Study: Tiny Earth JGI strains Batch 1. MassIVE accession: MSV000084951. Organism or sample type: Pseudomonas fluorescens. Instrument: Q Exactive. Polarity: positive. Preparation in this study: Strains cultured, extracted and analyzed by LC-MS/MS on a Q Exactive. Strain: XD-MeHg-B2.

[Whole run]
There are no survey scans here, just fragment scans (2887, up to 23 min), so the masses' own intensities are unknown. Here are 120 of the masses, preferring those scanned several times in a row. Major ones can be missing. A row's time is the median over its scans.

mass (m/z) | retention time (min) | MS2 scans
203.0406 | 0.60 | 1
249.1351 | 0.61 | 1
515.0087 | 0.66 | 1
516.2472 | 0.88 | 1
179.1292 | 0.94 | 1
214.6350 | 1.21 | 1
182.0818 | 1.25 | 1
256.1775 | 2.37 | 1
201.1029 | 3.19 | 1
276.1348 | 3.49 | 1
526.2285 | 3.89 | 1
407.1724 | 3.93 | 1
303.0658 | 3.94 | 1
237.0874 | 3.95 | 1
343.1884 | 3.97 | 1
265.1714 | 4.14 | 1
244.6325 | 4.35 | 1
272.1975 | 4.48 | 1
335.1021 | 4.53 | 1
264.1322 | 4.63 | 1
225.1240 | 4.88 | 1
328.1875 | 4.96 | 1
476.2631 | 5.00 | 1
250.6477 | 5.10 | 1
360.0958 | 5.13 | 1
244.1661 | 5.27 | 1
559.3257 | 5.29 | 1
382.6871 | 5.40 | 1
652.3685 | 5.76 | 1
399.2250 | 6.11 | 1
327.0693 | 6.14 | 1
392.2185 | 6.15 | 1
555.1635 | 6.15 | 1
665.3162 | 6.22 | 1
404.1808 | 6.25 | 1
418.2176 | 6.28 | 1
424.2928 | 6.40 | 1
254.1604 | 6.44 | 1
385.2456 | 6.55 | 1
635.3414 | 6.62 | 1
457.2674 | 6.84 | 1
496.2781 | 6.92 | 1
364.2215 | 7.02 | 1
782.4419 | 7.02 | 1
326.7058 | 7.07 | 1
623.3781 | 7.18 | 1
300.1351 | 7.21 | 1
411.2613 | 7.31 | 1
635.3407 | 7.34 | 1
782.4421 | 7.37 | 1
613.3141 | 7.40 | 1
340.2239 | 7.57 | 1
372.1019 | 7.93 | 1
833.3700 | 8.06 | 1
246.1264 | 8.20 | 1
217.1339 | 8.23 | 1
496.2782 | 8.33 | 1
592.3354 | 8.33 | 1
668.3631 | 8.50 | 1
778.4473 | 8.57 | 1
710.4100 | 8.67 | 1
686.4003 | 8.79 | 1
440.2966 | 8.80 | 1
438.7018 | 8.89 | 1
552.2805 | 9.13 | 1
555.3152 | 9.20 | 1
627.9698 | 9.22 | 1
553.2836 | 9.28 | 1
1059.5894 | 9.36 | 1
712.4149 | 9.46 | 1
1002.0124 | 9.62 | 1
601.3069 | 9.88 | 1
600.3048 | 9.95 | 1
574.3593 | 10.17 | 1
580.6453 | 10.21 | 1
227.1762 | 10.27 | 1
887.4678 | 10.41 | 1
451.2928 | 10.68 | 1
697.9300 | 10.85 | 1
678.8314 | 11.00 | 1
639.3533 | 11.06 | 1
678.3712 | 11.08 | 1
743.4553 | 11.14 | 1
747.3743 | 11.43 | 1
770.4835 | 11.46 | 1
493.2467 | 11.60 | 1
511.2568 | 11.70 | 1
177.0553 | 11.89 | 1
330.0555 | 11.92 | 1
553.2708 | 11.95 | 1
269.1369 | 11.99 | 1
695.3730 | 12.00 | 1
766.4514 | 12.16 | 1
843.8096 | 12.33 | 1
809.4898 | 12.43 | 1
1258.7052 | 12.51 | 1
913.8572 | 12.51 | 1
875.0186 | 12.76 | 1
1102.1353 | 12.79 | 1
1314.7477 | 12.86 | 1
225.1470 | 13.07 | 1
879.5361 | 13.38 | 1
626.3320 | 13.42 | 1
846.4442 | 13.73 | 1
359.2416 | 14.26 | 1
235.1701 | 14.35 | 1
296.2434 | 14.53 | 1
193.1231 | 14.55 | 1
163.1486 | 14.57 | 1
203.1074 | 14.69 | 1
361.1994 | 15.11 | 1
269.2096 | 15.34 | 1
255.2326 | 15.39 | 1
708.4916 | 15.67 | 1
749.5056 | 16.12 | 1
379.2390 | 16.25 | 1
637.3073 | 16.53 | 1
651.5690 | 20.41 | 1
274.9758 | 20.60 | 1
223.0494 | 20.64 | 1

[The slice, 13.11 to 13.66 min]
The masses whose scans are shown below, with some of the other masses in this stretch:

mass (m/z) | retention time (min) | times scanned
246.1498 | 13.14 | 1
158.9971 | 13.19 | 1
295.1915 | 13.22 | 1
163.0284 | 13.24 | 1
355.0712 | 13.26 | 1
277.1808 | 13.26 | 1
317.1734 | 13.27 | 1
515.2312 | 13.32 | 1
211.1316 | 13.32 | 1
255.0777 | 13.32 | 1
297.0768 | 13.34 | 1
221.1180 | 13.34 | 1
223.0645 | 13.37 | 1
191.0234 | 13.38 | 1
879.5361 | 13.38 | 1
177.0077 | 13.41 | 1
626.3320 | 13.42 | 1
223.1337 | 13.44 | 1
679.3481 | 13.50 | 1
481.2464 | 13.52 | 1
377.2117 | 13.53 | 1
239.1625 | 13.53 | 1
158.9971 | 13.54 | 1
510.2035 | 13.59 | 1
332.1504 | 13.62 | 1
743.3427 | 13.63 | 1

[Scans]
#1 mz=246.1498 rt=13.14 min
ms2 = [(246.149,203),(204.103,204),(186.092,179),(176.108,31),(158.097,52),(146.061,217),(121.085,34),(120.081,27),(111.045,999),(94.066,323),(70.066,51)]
Composition C15H20NO2+; not identified further.
Assigned peaks: 70.066 C4H8N+ | 94.066 C6H8N+ | 111.045 C6H7O2+ | 146.061 C9H8NO+ | 158.097 C11H12N+ (loss of C4H8O2) | 186.092 C12H12NO+ (loss of C3H8O) | 204.103 C12H14NO2+ (loss of C3H6) | 246.149 C15H20NO2+ (precursor)

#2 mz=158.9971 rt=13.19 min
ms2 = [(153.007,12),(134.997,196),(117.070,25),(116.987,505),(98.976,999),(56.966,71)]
Likely inorganic or metal-containing ion.

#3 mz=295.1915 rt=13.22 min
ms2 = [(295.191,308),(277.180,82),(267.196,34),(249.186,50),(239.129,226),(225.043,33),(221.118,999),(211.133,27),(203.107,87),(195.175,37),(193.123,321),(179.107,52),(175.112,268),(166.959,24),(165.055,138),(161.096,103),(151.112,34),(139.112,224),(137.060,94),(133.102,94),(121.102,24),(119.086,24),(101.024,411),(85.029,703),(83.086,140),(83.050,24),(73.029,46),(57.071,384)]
Likely formula C17H26O4 ([M+H]+, ion C17H27O4+).
Assigned peaks: 57.071 C4H9+ | 73.029 C3H5O2+ | 83.086 C6H11+ | 85.029 C4H5O2+ | 101.024 C4H5O3+ | 133.102 C10H13+ | 137.060 C8H9O2+ | 139.112 C9H15O+ | 161.096 C11H13O+ | 165.055 C9H9O3+ | 175.112 C12H15O+ | 179.107 C11H15O2+ | 193.123 C12H17O2+ | 221.118 C13H17O3+ (loss of C4H10O) | 239.129 C13H19O4+ (loss of C4H8) | 249.186 C16H25O2+ (loss of CH2O2) | 277.180 C17H25O3+ (loss of H2O) | 295.191 C17H27O4+ (precursor)

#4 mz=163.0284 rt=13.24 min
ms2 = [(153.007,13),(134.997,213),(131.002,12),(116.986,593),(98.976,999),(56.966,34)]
Likely inorganic or metal-containing ion.

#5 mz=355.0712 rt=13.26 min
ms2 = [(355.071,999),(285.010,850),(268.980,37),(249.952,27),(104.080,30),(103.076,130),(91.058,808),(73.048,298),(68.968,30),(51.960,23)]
Likely siloxane background ion.

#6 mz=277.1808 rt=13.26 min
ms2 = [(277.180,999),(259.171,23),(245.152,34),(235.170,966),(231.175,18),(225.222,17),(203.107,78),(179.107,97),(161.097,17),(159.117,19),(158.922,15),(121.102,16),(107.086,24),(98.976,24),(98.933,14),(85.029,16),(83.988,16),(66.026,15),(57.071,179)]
Composition C17H25O3+; not identified further.
Assigned peaks: 57.071 C4H9+ | 179.107 C11H15O2+ (loss of C6H10O) | 203.107 C13H15O2+ (loss of C4H10O) | 235.170 C15H23O2+ (loss of C2H2O) | 277.180 C17H25O3+ (precursor)

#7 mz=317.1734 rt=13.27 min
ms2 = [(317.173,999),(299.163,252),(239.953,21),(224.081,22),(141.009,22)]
Elutes with scan 3, and together they fit one molecule, C17H26O4, as [M+H]+ there and [M+Na]+ here. That would make the ion C17H26NaO4+.
Assigned peaks: 299.163 C17H24NaO3+ (loss of H2O) | 317.173 C17H26NaO4+ (precursor)

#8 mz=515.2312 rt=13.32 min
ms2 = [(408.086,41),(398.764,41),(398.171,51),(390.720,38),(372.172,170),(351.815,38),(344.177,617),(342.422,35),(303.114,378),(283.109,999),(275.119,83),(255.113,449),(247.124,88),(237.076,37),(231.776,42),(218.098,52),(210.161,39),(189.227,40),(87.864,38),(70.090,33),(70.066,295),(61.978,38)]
Likely formula C29H30N4O5 ([M+H]+, ion C29H31N4O5+). Likely class: Carboxylic acids and derivatives.
Assigned peaks: 70.066 C4H8N+ | 218.098 C16H12N+ | 247.124 C17H15N2+ | 255.113 C15H15N2O2+ | 275.119 C18H15N2O+ | 283.109 C16H15N2O3+ | 303.114 C19H15N2O2+ | 344.177 C22H22N3O+ | 372.172 C23H22N3O2+ | 398.171 C21H24N3O5+

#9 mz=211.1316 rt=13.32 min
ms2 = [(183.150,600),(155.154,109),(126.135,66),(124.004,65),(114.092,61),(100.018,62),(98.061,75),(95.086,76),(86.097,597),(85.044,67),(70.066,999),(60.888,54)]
Small ions: 95.086 C7H11+, 86.097 C5H12N+.

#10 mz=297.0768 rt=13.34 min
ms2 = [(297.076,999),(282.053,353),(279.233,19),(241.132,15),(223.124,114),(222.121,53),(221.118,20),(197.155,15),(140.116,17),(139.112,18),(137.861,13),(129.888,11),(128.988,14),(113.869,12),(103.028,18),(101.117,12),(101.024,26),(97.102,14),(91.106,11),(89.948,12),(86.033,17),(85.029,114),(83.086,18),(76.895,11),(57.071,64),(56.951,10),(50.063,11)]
Likely formula C17H12O5 ([M+H]+, ion C17H13O5+).
Assigned peaks: 85.029 C4H5O2+ | 101.024 C4H5O3+ | 282.053 C16H10O5+• | 297.076 C17H13O5+ (precursor)

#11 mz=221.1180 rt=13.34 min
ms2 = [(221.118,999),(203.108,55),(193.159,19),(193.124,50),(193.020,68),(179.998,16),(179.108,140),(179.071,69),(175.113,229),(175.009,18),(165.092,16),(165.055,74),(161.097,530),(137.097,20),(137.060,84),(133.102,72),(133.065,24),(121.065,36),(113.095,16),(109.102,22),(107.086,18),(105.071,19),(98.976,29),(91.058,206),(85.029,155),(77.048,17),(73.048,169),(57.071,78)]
Likely formula C13H16O3 ([M+H]+, ion C13H17O3+).
Assigned peaks: 57.071 C4H9+ | 85.029 C4H5O2+ | 109.102 C8H13+ | 121.065 C8H9O+ | 133.065 C9H9O+ (loss of C4H8O2) | 133.102 C10H13+ (loss of C3H4O3) | 137.060 C8H9O2+ (loss of C5H8O) | 161.097 C11H13O+ (loss of C2H4O2) | 165.055 C9H9O3+ (loss of C4H8) | 175.113 C12H15O+ (loss of CH2O2) | 179.071 C10H11O3+ (loss of C3H6) | 179.108 C11H15O2+ (loss of C2H2O) | 193.124 C12H17O2+ (loss of CO) | 203.108 C13H15O2+ (loss of H2O) | 221.118 C13H17O3+ (precursor)

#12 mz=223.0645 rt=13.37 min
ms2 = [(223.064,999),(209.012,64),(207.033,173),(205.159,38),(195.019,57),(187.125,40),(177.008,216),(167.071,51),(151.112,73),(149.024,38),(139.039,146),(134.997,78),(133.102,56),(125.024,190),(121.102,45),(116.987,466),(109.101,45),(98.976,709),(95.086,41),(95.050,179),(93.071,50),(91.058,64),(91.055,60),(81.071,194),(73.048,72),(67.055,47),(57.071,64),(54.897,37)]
Small ions: 95.050 C6H7O+, 93.071 C7H9+, 91.055 C7H7+.

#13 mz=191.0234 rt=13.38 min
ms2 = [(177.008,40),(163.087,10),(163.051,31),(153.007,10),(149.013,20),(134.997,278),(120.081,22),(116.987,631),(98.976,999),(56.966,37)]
Probably not a sample metabolite as such: calcium adduct ion, CaC5H11O5+.

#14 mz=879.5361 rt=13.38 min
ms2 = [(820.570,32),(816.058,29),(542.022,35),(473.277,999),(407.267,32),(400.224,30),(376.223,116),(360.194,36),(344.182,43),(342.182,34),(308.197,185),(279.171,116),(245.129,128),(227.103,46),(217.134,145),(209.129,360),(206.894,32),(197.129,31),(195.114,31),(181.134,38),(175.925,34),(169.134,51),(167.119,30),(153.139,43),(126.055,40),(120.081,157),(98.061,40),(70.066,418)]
Best ion formula, uncertain: C46H71N8O9+.
Assigned peaks: 70.066 C4H8N+ | 98.061 C5H8NO+ | 120.081 C8H10N+ | 126.055 C6H8NO2+ | 153.139 C9H17N2+ | 169.134 C9H17N2O+ | 209.129 C11H17N2O2+ | 217.134 C13H17N2O+ | 227.103 C10H15N2O4+ | 245.129 C14H17N2O2+ | 279.171 C15H23N2O3+ | 308.197 C16H26N3O3+ | 344.182 C15H26N3O6+

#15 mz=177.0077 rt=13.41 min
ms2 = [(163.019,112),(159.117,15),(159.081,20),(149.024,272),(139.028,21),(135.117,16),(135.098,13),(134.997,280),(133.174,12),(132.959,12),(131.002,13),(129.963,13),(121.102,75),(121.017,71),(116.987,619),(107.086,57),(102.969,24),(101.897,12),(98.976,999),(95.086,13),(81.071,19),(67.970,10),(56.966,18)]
Probably not a sample metabolite as such: calcium adduct ion, CaC4H9O5+.

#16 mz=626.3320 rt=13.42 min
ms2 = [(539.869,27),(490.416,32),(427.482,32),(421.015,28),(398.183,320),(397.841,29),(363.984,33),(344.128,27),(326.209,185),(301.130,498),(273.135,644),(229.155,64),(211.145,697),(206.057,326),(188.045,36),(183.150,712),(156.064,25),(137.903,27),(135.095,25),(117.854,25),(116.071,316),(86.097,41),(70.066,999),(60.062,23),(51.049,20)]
Likely formula C31H43N7O7 ([M+H]+, ion C31H44N7O7+).
Assigned peaks: 70.066 C4H8N+ | 86.097 C5H12N+ | 116.071 C5H10NO2+ | 183.150 C10H19N2O+ | 206.057 C9H8N3O3+ | 211.145 C11H19N2O2+ | 229.155 C11H21N2O3+ | 326.209 C16H28N3O4+ | 398.183 C20H24N5O4+

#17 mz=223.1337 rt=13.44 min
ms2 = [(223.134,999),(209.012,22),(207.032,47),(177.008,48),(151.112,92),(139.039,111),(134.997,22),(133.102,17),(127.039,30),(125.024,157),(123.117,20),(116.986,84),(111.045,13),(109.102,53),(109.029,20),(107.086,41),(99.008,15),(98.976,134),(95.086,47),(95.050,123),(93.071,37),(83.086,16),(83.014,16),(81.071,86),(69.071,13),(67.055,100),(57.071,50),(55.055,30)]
Best ion formula, uncertain: C13H19O3+.
Assigned peaks: 55.055 C4H7+ | 57.071 C4H9+ | 67.055 C5H7+ | 69.071 C5H9+ | 81.071 C6H9+ | 83.014 C4H3O2+ | 83.086 C6H11+ | 93.071 C7H9+ | 95.050 C6H7O+ | 95.086 C7H11+ | 99.008 C4H3O3+ | 107.086 C8H11+ | 109.029 C6H5O2+ | 109.102 C8H13+ | 111.045 C6H7O2+ | 123.117 C9H15+ | 125.024 C6H5O3+ (loss of C7H14) | 127.039 C6H7O3+ (loss of C7H12) | 133.102 C10H13+ (loss of C3H6O3) | 139.039 C7H7O3+ (loss of C6H12) | 151.112 C10H15O+ (loss of C3H4O2) | 223.134 C13H19O3+ (precursor)

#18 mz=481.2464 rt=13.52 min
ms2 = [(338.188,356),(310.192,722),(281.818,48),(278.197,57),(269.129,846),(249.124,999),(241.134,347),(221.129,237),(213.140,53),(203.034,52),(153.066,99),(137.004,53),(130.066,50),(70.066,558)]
Likely formula C26H32N4O5 ([M+H]+, ion C26H33N4O5+).
Assigned peaks: 70.066 C4H8N+ | 130.066 C9H8N+ | 153.066 C7H9N2O2+ | 203.034 C11H7O4+ | 213.140 C14H17N2+ | 221.129 C12H17N2O2+ | 241.134 C15H17N2O+ | 249.124 C13H17N2O3+ | 269.129 C16H17N2O2+ | 310.192 C19H24N3O+ | 338.188 C20H24N3O2+

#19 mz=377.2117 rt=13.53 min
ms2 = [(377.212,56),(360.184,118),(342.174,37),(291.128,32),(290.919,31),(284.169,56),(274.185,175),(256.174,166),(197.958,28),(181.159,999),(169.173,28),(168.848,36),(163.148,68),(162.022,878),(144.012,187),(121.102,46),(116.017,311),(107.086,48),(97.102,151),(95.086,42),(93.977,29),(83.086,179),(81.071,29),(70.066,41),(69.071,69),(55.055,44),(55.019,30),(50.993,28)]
Likely formula C17H32N2O5S ([M+H]+, ion C17H33N2O5S+). Likely class: Carboxylic acids and derivatives.
Candidates for C17H32N2O5S [M+H]+, with the chance of each: CCCCCCCCCC(O)CC(=O)NC(CS)C(=O)NCC(=O)O (in silico): 0.10 | not listed: 0.90
Assigned peaks: 55.055 C4H7+ | 69.071 C5H9+ | 70.066 C4H8N+ | 83.086 C6H11+ | 95.086 C7H11+ | 97.102 C7H13+ | 107.086 C8H11+ | 116.017 C4H6NOS+ | 121.102 C9H13+ | 144.012 C5H6NO2S+ | 162.022 C5H8NO3S+ | 163.148 C12H19+ | 181.159 C12H21O+ | 256.174 C14H26NOS+ | 274.185 C14H28NO2S+ | 284.169 C15H26NO2S+ (loss of C2H7NO3) | 377.212 C17H33N2O5S+ (precursor)

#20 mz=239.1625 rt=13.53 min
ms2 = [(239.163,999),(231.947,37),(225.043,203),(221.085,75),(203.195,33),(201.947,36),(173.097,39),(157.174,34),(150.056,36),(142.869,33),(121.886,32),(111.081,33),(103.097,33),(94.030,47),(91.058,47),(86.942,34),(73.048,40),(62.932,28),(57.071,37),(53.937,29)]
Likely siloxane background ion. A better scan would help confirm this.

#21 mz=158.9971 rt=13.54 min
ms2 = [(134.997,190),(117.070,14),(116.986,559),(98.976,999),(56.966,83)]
Likely inorganic or metal-containing ion.

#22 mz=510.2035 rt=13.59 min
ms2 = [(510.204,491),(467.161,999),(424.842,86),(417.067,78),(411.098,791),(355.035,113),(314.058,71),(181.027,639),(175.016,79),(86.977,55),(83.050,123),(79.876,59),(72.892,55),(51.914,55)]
Candidate ion formulas, none certain: C26H34NNaO6P+, score 0.10.

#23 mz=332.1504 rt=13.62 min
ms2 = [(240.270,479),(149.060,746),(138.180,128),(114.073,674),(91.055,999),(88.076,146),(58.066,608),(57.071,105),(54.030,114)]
Composition C18H22NO5+; not identified further.
Assigned peaks: 57.071 C4H9+ | 91.055 C7H7+ | 149.060 C9H9O2+

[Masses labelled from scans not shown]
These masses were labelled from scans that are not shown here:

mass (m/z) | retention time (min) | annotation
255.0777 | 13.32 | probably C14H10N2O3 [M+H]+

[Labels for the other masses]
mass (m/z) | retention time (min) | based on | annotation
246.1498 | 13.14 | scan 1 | C15H20NO2+
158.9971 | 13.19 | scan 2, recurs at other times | probably an inorganic or metal-containing ion (perhaps background, or a peak's tail)
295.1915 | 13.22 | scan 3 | probably C17H26O4 [M+H]+
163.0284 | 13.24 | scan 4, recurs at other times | probably an inorganic or metal-containing ion (perhaps background, or a peak's tail)
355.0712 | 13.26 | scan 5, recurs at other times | probably a siloxane background ion (perhaps background, or a peak's tail)
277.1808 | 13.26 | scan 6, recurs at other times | C17H25O3+ (perhaps background, or a peak's tail)
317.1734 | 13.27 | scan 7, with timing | probably [M+Na]+ of the molecule that gives 295.1915 (C17H26O4)
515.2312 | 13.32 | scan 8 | probably C29H30N4O5 [M+H]+
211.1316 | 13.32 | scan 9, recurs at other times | unknown (perhaps background, or a peak's tail)
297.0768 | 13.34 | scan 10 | probably C17H12O5 [M+H]+
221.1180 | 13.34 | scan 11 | probably C13H16O3 [M+H]+
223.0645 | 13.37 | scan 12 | unknown
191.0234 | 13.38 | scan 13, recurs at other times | probably a calcium adduct ion (perhaps background, or a peak's tail)
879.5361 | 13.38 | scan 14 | tentatively C46H71N8O9+
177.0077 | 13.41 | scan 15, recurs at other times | probably a calcium adduct ion (perhaps background, or a peak's tail)
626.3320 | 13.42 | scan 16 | probably C31H43N7O7 [M+H]+
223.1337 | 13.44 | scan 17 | tentatively C13H19O3+
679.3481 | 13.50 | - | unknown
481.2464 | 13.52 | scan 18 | probably C26H32N4O5 [M+H]+
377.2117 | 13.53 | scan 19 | probably C17H32N2O5S [M+H]+
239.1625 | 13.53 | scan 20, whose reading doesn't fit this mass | unknown
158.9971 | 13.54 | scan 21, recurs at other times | probably an inorganic or metal-containing ion (perhaps background, or a peak's tail)
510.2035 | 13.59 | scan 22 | unknown
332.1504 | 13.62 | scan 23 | C18H22NO5+
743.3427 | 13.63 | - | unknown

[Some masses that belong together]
- At 13.22 min, 2 masses probably come from one molecule, C17H26O4: 295.1915 [M+H]+ and 317.1734 [M+Na]+.